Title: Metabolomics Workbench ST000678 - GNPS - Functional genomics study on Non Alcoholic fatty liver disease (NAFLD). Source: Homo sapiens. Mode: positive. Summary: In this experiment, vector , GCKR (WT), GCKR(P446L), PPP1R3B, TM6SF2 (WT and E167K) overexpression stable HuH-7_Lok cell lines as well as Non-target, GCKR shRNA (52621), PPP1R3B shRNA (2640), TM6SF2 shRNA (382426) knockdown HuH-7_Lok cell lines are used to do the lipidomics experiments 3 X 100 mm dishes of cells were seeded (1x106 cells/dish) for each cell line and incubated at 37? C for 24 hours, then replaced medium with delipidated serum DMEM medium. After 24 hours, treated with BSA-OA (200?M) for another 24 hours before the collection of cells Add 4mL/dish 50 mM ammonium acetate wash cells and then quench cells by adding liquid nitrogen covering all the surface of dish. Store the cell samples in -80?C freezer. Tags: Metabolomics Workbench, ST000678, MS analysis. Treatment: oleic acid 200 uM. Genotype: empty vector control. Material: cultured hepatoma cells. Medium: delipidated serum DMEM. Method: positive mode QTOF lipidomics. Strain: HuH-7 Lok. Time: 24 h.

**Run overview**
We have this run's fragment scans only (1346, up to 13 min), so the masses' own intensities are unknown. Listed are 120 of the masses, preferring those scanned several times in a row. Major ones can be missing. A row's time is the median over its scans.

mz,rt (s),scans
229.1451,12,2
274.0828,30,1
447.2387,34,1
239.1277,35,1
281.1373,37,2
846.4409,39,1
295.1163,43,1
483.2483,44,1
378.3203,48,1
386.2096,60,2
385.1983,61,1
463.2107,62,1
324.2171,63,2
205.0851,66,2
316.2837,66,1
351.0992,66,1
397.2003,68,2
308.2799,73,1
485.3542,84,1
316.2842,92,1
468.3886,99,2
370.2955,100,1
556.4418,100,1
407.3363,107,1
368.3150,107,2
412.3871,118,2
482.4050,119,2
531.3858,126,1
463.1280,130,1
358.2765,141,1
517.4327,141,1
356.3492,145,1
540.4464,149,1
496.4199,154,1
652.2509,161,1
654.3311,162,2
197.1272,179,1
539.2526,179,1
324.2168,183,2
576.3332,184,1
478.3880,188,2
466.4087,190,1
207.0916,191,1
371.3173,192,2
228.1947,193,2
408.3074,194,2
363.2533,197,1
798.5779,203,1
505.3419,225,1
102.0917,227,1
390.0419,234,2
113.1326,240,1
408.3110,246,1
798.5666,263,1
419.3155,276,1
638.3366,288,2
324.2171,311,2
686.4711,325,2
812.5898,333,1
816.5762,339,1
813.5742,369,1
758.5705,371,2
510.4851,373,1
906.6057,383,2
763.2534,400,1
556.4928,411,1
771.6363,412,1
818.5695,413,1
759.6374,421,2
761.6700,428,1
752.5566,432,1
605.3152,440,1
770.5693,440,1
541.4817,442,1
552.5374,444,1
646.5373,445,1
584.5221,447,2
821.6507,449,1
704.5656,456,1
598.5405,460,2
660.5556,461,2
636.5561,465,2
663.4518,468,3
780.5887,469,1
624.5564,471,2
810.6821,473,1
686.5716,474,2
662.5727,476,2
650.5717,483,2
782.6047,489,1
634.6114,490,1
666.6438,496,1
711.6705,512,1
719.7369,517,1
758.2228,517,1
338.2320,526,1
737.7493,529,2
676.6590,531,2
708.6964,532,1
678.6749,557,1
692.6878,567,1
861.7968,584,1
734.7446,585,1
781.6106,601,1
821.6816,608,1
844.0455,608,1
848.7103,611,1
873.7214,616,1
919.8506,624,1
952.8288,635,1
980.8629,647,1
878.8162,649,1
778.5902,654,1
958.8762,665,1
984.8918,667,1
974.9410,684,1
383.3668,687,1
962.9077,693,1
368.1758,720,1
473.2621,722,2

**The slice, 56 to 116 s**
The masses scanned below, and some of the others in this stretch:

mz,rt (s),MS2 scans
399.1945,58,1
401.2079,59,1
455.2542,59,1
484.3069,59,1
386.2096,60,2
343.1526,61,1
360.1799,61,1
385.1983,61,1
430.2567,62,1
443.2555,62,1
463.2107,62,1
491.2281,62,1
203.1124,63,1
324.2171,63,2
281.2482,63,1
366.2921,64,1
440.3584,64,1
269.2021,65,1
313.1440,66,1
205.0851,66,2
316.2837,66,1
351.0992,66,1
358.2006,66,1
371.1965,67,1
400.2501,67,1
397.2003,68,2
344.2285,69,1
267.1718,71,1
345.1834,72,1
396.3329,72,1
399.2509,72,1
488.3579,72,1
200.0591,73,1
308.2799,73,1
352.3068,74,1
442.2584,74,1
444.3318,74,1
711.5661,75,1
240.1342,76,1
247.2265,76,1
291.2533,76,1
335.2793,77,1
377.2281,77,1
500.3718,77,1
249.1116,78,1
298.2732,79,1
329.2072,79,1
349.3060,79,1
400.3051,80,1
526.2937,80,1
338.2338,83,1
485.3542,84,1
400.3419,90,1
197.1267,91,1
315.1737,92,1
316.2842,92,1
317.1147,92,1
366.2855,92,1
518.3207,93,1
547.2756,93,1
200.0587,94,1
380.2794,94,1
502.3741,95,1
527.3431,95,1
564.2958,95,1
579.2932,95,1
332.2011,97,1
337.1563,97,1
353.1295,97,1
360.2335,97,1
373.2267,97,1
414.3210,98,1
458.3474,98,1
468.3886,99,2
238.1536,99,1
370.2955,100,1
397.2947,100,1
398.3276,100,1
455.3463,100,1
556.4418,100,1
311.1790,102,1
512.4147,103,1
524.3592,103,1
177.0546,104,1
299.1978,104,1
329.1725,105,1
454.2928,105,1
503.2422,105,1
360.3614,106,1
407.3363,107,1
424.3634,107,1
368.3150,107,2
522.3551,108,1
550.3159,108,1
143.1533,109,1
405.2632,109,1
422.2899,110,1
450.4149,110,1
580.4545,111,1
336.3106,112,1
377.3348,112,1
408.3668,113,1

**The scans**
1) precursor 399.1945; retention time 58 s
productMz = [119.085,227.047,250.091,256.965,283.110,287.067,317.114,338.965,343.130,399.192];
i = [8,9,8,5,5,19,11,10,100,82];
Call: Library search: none. No formula scored well. Neutral losses: C4H8 to 343.130. By mass alone: 119.085 C9H11+.

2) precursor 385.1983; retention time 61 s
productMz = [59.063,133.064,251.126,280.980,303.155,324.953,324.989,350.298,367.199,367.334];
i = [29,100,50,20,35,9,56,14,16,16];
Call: Tentative composition C23H29O5+. This scan alone may not settle the call.

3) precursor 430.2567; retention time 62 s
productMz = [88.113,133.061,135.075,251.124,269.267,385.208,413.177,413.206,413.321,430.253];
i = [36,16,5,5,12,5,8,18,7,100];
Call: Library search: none. No formula scored well. By mass alone: 88.113 C5H14N+.

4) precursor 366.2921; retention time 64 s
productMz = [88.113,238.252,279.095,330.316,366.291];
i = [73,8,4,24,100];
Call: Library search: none. No formula scored well. Neutral losses: HCl to 330.316. By mass alone: 88.113 C5H14N+.

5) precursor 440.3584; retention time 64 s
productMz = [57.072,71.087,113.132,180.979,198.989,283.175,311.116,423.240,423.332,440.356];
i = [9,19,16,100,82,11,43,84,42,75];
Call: Tentative composition C22H50NO7+. This scan alone may not settle the call.

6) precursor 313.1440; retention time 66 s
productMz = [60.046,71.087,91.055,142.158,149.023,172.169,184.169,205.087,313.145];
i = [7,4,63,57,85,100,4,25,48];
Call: [M+H]+ of C19H20O4; a weak lead is Benzyl butyl phthalate, CCCCOC(=O)c1ccccc1C(=O)OCc1ccccc1 or something close to it. Estimated probability 0.52. Class: Benzene and substituted derivatives.
Assigned peaks:
  91.055: C7H7+
  149.023: C8H5O3+
  205.087: C12H13O3+
  313.145: precursor

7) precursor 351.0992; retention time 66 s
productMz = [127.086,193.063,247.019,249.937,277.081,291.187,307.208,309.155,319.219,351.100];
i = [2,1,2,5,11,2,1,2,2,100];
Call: Tentative composition C19H20KO4+. Another ion of the same compound would help confirm this.

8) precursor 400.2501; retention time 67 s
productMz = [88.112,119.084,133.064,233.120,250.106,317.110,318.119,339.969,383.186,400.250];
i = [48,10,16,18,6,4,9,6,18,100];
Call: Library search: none. No formula scored well. By mass alone: 88.112 C5H14N+.

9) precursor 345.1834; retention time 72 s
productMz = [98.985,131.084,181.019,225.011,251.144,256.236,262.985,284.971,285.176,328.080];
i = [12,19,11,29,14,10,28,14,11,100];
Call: Tentative composition C24H25O2+. This scan alone may not settle the call. Much of the strong signal is not assigned to this ion.

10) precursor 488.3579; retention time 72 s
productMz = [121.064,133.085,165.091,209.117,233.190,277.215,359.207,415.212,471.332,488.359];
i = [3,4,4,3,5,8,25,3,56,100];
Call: [M+NH4]+ of C26H46O7, probably CC(C)(C)CC(C)(C)c1ccc(OCCOCCOCCOCCOCCOCCO)cc1. Estimated probability 0.78.
Possible structures for C26H46O7 [M+NH4]+ (probability):
  CC(C)(C)CC(C)(C)c1ccc(OCCOCCOCCOCCOCCOCCO)cc1: 0.78
  something else: 0.22
Assigned peaks:
  121.064: C8H9O+
  165.091: C10H13O2+
  209.117: C12H17O3+
  233.190: C16H25O+ (*CCOc1ccc(C(C)(C)CC(C)(C)C)cc1)
  359.207: C18H31O7+ (*c1ccc(OCCOCCOCCOCCOCCOCCO)cc1)
  471.332: C26H47O7+ (loss of NH3)
  488.359: precursor

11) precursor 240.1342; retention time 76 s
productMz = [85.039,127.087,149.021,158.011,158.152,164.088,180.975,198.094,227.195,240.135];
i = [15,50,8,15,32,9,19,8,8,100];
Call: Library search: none. No formula scored well. By mass alone: 127.087 C6H11N2O+, 85.039 C3H5N2O+.

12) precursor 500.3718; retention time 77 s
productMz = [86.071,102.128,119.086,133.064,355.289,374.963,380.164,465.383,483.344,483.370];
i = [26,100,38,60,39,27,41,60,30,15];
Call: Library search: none. No formula scored well. Neutral losses: NH3 to 483.344. By mass alone: 119.086 C9H11+, 102.128 C6H16N+.

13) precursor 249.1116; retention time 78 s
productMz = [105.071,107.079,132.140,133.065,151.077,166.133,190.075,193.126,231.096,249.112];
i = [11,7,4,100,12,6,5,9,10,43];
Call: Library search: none. No formula scored well. By mass alone: 166.133 C9H16N3+, 105.071 C8H9+.

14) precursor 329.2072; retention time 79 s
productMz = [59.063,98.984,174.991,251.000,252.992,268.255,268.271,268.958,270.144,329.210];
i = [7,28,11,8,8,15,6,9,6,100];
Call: Tentative composition C16H34KO4+. Another ion of the same compound would help confirm this.

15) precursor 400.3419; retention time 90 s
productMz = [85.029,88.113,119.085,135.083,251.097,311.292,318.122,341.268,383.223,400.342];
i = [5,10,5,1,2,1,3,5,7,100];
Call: [M+H]+ of CAR 16:0, C23H45NO4 (rule-based lipid annotation). The spectrum gives chain length, not branching or attachment site.
Assigned peaks:
  85.029: C4H5O2+
  88.113: C5H14N+
  119.085: C9H11+
  311.292: C20H39O2+ (loss of C3H7NO2)
  341.268: C20H37O4+ (loss of C3H9N)
  400.342: precursor

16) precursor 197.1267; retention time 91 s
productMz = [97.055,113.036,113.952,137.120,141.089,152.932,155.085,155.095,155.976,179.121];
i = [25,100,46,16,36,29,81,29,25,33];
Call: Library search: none. No formula scored well.

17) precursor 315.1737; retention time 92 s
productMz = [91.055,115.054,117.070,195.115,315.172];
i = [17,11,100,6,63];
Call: Tentative composition C23H23O+. Estimated probability 0.78.
Assigned peaks:
  91.055: C7H7+
  115.054: C9H7+
  117.070: C9H9+
  195.115: C15H15+
  315.172: precursor

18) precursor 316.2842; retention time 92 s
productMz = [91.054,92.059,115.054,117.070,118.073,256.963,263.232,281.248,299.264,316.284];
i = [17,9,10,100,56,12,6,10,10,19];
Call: Ion formula C18H38NO3+; adduct and structure open. Estimated probability 0.99.
Assigned peaks:
  91.054: C7H7+
  117.070: C9H9+
  281.248: C18H33O2+ (loss of H2O + NH3)
  316.284: precursor

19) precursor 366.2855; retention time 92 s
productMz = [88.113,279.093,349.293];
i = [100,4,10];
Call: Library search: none. Formula candidates: C18H40NO6+, score 0.44. By mass alone: 88.113 C5H14N+.

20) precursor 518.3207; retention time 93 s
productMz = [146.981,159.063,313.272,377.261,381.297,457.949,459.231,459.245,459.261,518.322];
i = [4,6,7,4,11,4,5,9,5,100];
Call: Tentative composition C24H50NNaO7P+. Estimated probability 0.76. Class: Glycerophospholipids.
Assigned peaks:
  146.981: C2H5NaO4P+
  159.063: C5H12NaO4+
  313.272: C19H37O3+
  459.245: C21H41NaO7P+ (loss of C3H9N)
  518.322: precursor

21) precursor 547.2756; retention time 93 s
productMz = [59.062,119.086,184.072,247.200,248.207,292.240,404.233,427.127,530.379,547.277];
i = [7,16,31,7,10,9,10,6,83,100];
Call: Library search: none. No formula scored well. By mass alone: 119.086 C9H11+.

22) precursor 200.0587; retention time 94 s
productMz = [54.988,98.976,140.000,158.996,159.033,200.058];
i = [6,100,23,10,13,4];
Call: Probably not a sample metabolite as such: calcium adduct ion, CaC7H14NO3+. Estimated probability 0.58.

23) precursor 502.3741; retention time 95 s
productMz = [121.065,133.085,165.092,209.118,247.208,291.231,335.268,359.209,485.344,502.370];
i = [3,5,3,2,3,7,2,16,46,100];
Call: C27H52NO7+; most likely C27H48O7 as [M+NH4]+. No structure assigned. Estimated probability 0.90. Class: Benzene and substituted derivatives.
Possible structures for C27H48O7 [M+NH4]+ (probability):
  CCCCCCC(C)(C)c1ccc(OCCOCCOCCOCCOCCOCCO)cc1: 0.13
  CCCCCCCCCc1ccc(OCCOCCOCCOCCOCCOCCO)cc1: 0.12
  something else: 0.75
Assigned peaks:
  121.065: C8H9O+
  165.092: C10H13O2+
  209.118: C12H17O3+
  485.344: C27H49O7+ (loss of NH3)
  502.370: precursor

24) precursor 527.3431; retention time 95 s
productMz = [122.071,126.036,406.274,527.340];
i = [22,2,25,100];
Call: C30H47N4O2S+; most likely C30H47N4O2S as [M]+. No structure assigned. Estimated probability 0.94. Class: Diazines.
Possible structures for C30H47N4O2S [M]+ (probability):
  CCCCCC=CCC=CCCCCCCCC(=O)OCCc1sc[n+](Cc2cnc(C)nc2N)c1C (in silico): 0.13
  CCCCCC=CCC=CCCCCCCCC(=O)Nc1nc(C)ncc1C[n+]1csc(CCO)c1C (in silico): 0.06
  something else: 0.81
Assigned peaks:
  122.071: C6H8N3+
  527.340: precursor

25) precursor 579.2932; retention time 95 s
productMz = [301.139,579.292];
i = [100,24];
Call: Ion formula C32H44NaO8+; adduct and structure open. This scan alone may not settle the call. Estimated probability 0.95.
Assigned peaks:
  301.139: C16H22NaO4+
  579.292: precursor

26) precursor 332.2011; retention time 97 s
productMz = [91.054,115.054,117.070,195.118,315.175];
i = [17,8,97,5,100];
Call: Tentative composition C23H26NO+. Estimated probability 0.88.
Assigned peaks:
  91.054: C7H7+
  115.054: C9H7+
  117.070: C9H9+
  315.175: C23H23O+ (loss of NH3)

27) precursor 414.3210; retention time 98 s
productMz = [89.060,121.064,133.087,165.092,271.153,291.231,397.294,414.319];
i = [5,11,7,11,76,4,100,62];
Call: C23H44NO5+; most likely C23H40O5 as [M+NH4]+. No structure assigned. Estimated probability 0.94.
Assigned peaks:
  121.064: C8H9O+
  271.153: C14H23O5+
  397.294: C23H41O5+ (loss of NH3)
  414.319: precursor

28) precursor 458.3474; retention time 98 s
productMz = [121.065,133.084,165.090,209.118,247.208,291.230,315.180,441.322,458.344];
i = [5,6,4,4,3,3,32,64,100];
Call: C25H48NO6+; most likely C25H44O6 as [M+NH4]+. No structure assigned. Estimated probability 0.99. Class: Benzene and substituted derivatives.
Possible structures for C25H44O6 [M+NH4]+ (probability):
  CCCCCCC(C)(C)c1ccc(OCCOCCOCCOCCOCCO)cc1: 0.50
  CCCCCCCCCc1ccc(OCCOCCOCCOCCOCCO)cc1: 0.06
  CCC(C)CCC(CC)c1ccc(OCCOCCOCCOCCOCCO)cc1: 0.04
  CCCCCC(C)(CC)c1ccc(OCCOCCOCCOCCOCCO)cc1: 0.04
  something else: 0.36
Assigned peaks:
  121.065: C8H9O+
  165.090: C10H13O2+
  209.118: C12H17O3+
  315.180: C16H27O6+
  441.322: C25H45O6+ (loss of NH3)
  458.344: precursor

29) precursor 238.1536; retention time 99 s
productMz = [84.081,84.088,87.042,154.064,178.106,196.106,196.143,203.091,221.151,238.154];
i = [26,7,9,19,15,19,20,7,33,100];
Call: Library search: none. No formula scored well. Neutral losses: C2H2O to 196.143, C3H6 to 196.106. By mass alone: 84.081 C5H10N+. Possible markers: 84.081 (lysine or pipecolate immonium).

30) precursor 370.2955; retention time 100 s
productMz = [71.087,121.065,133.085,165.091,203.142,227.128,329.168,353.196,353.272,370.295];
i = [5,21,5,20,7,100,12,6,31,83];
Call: C21H40NO4+; most likely C21H36O4 as [M+NH4]+. No structure assigned. Estimated probability 0.96.
Possible structures for C21H36O4 [M+NH4]+ (probability):
  CCCCCCC(C)(C)c1ccc(OCCOCCOCCO)cc1: 0.38
  something else: 0.62
Assigned peaks:
  121.065: C8H9O+
  165.091: C10H13O2+
  203.142: C14H19O+
  227.128: C12H19O4+
  370.295: precursor

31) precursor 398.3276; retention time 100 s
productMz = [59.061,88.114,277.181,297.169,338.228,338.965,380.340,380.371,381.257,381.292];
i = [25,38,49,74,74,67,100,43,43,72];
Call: Tentative composition C23H44NO4+. This scan alone may not settle the call.

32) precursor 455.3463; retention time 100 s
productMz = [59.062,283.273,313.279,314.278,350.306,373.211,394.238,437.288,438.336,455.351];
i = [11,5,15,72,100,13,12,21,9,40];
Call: Ion formula C25H47N2O5+; adduct and structure open. Another ion of the same compound would help confirm this.

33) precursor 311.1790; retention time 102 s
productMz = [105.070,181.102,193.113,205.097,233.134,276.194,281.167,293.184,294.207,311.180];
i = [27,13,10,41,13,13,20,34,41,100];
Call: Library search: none. No formula scored well. Neutral losses: CH2O to 281.167. By mass alone: 105.070 C8H9+.

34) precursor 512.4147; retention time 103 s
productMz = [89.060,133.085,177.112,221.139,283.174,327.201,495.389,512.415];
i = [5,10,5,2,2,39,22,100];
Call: C26H58NO8+; most likely C26H54O8 as [M+NH4]+. No structure assigned. Estimated probability 0.97. Class: Organooxygen compounds.
Possible structures for C26H54O8 [M+NH4]+ (probability):
  Dodecylheptaglycol, CCCCCCCCCCCCOCCOCCOCCOCCOCCOCCOCCO: 0.18
  CCCCCCCCCCC(C)OCCOCCOCCOCCOCCOCCOCCO (in silico): 0.07
  CCCCCCCC(CCCC)OCCOCCOCCOCCOCCOCCOCCO: 0.06
  something else: 0.69
Assigned peaks:
  89.060: C4H9O2+
  133.085: C6H13O3+
  177.112: C8H17O4+
  221.139: C10H21O5+
  283.174: C12H27O7+
  327.201: C14H31O8+
  495.389: C26H55O8+ (loss of NH3)
  512.415: precursor

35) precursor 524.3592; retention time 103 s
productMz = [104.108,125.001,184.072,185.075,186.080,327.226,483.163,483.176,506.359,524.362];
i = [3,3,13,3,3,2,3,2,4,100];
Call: Tentative composition C26H53NO7P+. What was isolated is the M+2 isotope of that ion. Estimated probability 0.76.

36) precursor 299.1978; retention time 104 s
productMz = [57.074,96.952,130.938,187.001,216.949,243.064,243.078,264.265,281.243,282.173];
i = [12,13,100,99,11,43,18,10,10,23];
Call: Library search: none. No formula scored well. Neutral losses: NH3 to 282.173.

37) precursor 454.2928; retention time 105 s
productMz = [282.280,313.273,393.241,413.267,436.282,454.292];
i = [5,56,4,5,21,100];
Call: LPE 16:0, C21H44NO7P, [M+H]+; lysophosphatidylethanolamine by its class-specific fragments.
Assigned peaks:
  282.280: C18H36NO+
  313.273: C19H37O3+
  393.241: C19H38O6P+ (loss of C2H7NO)
  413.267: C19H42O7P+ (loss of C2H3N)
  436.282: C21H43NO6P+ (loss of H2O)
  454.292: precursor

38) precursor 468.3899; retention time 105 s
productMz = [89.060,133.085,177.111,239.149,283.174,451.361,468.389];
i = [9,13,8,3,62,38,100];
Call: C24H54NO7+; most likely C24H50O7 as [M+NH4]+. No structure assigned. Estimated probability 0.98. Class: Organooxygen compounds.
Possible structures for C24H50O7 [M+NH4]+ (probability):
  Hexaethylene glycol monododecyl ether, CCCCCCCCCCCCOCCOCCOCCOCCOCCOCCO: 0.45
  CCCCCCCCCCC(C)OCCOCCOCCOCCOCCOCCO (in silico): 0.04
  CCCCCCCC(CCCC)OCCOCCOCCOCCOCCOCCO: 0.03
  something else: 0.48
Assigned peaks:
  239.149: C10H23O6+
  283.174: C12H27O7+
  451.361: C24H51O7+ (loss of NH3)
  468.389: precursor

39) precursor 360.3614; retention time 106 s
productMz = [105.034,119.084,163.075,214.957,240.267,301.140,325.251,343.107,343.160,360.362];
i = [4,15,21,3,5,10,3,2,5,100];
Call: Tentative composition C25H46N+.

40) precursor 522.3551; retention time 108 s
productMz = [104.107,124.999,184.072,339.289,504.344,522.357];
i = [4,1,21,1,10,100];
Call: Fragments are those of a lysophosphatidylcholine. Mass fits LPC 18:1, C26H52NO7P, as [M+H]+.
Assigned peaks:
  104.107: C5H14NO+
  124.999: C2H6O4P+
  184.072: C5H15NO4P+
  339.289: C21H39O3+
  504.344: C26H51NO6P+ (loss of H2O)
  522.357: precursor

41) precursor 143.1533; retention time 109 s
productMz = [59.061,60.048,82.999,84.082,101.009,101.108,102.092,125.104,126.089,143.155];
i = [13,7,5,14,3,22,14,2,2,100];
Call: C8H19N2+; most likely C8H18N2 as [M+H]+. No structure assigned.

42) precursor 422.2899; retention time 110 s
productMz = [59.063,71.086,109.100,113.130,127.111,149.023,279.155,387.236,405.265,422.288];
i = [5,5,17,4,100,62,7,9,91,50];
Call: C24H40NO5+; most likely C24H36O5 as [M+NH4]+. No structure assigned. Estimated probability 0.85.
Assigned peaks:
  71.086: C5H11+
  109.100: C8H13+
  127.111: C8H15O+
  149.023: C8H5O3+
  405.265: C24H37O5+ (loss of NH3)
  422.288: precursor

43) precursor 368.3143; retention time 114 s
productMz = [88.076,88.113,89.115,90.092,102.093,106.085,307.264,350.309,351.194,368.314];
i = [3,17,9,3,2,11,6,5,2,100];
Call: Tentative composition C22H42NO3+. Estimated probability 0.82.
Assigned peaks:
  88.076: C4H10NO+
  88.113: C5H14N+
  90.092: C4H12NO+
  106.085: C4H12NO2+
  307.264: C20H35O2+ (loss of C2H7NO)
  368.314: precursor

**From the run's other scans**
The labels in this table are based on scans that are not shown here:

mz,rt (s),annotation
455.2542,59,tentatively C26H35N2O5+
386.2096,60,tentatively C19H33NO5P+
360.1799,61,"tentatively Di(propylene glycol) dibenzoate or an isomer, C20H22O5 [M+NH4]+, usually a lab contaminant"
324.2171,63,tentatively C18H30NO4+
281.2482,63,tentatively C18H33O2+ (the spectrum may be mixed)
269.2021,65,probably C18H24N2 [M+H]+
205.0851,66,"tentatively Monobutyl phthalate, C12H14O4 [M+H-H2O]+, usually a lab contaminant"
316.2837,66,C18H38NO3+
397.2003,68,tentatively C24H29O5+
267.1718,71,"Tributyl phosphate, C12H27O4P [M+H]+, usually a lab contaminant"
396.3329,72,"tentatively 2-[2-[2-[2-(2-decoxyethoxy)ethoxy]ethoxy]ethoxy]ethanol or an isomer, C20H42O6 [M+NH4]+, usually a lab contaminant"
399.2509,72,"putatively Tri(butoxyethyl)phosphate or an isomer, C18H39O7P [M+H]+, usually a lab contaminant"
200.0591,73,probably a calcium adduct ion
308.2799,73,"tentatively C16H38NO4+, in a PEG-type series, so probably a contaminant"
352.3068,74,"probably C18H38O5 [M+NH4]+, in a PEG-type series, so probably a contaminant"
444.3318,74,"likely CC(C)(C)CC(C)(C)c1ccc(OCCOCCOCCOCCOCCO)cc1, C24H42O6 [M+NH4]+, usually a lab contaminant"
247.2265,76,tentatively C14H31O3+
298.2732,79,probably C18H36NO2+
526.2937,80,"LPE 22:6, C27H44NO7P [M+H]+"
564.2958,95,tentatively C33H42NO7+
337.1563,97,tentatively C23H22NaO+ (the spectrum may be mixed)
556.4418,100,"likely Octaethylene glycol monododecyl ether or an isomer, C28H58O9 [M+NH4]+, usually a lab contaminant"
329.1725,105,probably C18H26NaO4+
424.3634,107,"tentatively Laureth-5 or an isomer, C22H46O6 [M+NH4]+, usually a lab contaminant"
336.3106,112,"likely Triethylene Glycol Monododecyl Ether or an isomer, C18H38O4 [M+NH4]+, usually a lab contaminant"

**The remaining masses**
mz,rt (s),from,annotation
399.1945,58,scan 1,unlabelled
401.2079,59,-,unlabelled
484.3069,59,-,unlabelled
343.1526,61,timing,"probably [M+H]+ of the molecule that gives 360.1799 (tentatively Di(propylene glycol) dibenzoate or an isomer), usually a lab contaminant"
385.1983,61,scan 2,tentatively C23H29O5+
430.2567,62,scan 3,unlabelled
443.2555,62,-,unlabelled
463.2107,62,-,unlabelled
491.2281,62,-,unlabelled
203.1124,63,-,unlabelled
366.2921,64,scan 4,unlabelled
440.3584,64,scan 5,"tentatively C22H50NO7+, in a PEG-type series, so probably a contaminant"
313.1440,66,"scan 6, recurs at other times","tentatively Benzyl butyl phthalate or an isomer, C19H20O4 [M+H]+, usually a lab contaminant (perhaps background, or a peak's tail)"
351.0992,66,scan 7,tentatively C19H20KO4+
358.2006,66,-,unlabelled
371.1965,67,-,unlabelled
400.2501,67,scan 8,unlabelled
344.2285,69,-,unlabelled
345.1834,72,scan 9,tentatively C24H25O2+ (the spectrum may be mixed)
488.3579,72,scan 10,"likely CC(C)(C)CC(C)(C)c1ccc(OCCOCCOCCOCCOCCOCCO)cc1, C26H46O7 [M+NH4]+, usually a lab contaminant"
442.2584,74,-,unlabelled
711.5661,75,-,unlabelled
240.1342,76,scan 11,unlabelled
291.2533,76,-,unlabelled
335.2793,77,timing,"probably [M+H]+ of the molecule that gives 352.3068 (C18H38O5), in a PEG-type series, so probably a contaminant"
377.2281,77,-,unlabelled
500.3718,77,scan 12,unlabelled
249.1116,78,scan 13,unlabelled
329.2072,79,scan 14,tentatively C16H34KO4+
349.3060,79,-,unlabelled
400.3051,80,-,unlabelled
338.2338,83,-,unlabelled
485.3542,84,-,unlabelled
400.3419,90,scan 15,"CAR 16:0, C23H45NO4 [M+H]+"
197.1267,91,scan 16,unlabelled
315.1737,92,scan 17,tentatively C23H23O+
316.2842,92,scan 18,C18H38NO3+
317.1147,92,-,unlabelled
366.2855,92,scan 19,unlabelled
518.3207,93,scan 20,tentatively C24H50NNaO7P+
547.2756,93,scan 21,unlabelled
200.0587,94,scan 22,probably a calcium adduct ion
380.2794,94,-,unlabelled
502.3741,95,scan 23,probably C27H48O7 [M+NH4]+
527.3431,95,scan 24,probably C30H47N4O2S [M]+
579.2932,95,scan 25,probably C32H44NaO8+
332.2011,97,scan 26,tentatively C23H26NO+
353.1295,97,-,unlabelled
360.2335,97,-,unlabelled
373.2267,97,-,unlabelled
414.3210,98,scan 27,probably C23H40O5 [M+NH4]+
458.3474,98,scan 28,probably C25H44O6 [M+NH4]+
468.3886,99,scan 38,"probably C24H50O7 [M+NH4]+, in a PEG-type series, so probably a contaminant"
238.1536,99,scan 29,unlabelled
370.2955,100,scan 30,probably C21H36O4 [M+NH4]+
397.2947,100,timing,probably [M+H]+ of the molecule that gives 414.3210 (C23H40O5)
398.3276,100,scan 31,tentatively C23H44NO4+
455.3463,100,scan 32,probably C25H47N2O5+
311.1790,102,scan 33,unlabelled
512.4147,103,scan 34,"probably C26H54O8 [M+NH4]+, in a PEG-type series, so probably a contaminant"
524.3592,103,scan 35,perhaps an isotope peak of C26H53NO7P+
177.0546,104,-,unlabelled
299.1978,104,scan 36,unlabelled
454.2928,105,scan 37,"LPE 16:0, C21H44NO7P [M+H]+"
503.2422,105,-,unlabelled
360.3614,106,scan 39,tentatively C25H46N+
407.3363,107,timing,"probably [M+H]+ of the molecule that gives 424.3634 (tentatively Laureth-5 or an isomer), usually a lab contaminant"
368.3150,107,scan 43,tentatively C22H42NO3+
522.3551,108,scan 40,"LPC 18:1, C26H52NO7P [M+H]+"
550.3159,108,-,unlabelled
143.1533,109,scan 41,probably C8H18N2 [M+H]+
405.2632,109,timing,probably [M+H]+ of the molecule that gives 422.2899 (C24H36O5)
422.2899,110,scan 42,probably C24H36O5 [M+NH4]+
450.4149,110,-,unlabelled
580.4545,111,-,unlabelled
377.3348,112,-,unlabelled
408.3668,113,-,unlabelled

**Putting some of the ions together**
- At 61 s, 2 masses probably come from one molecule, tentatively Di(propylene glycol) dibenzoate or an isomer (C20H22O5), usually a lab contaminant: 360.1799 [M+NH4]+ and 343.1526 [M+H]+.
- At 74 s, 2 masses probably come from one molecule, C18H38O5, in a PEG-type series, so probably a contaminant: 352.3068 [M+NH4]+ and 335.2793 [M+H]+.
- At 98 s, 2 masses probably come from one molecule, C23H40O5: 414.3210 [M+NH4]+ and 397.2947 [M+H]+.
- At 107 s, 2 masses probably come from one molecule, tentatively Laureth-5 or an isomer (C22H46O6), usually a lab contaminant: 424.3634 [M+NH4]+ and 407.3363 [M+H]+.
- At 110 s, 2 masses probably come from one molecule, C24H36O5: 422.2899 [M+NH4]+ and 405.2632 [M+H]+.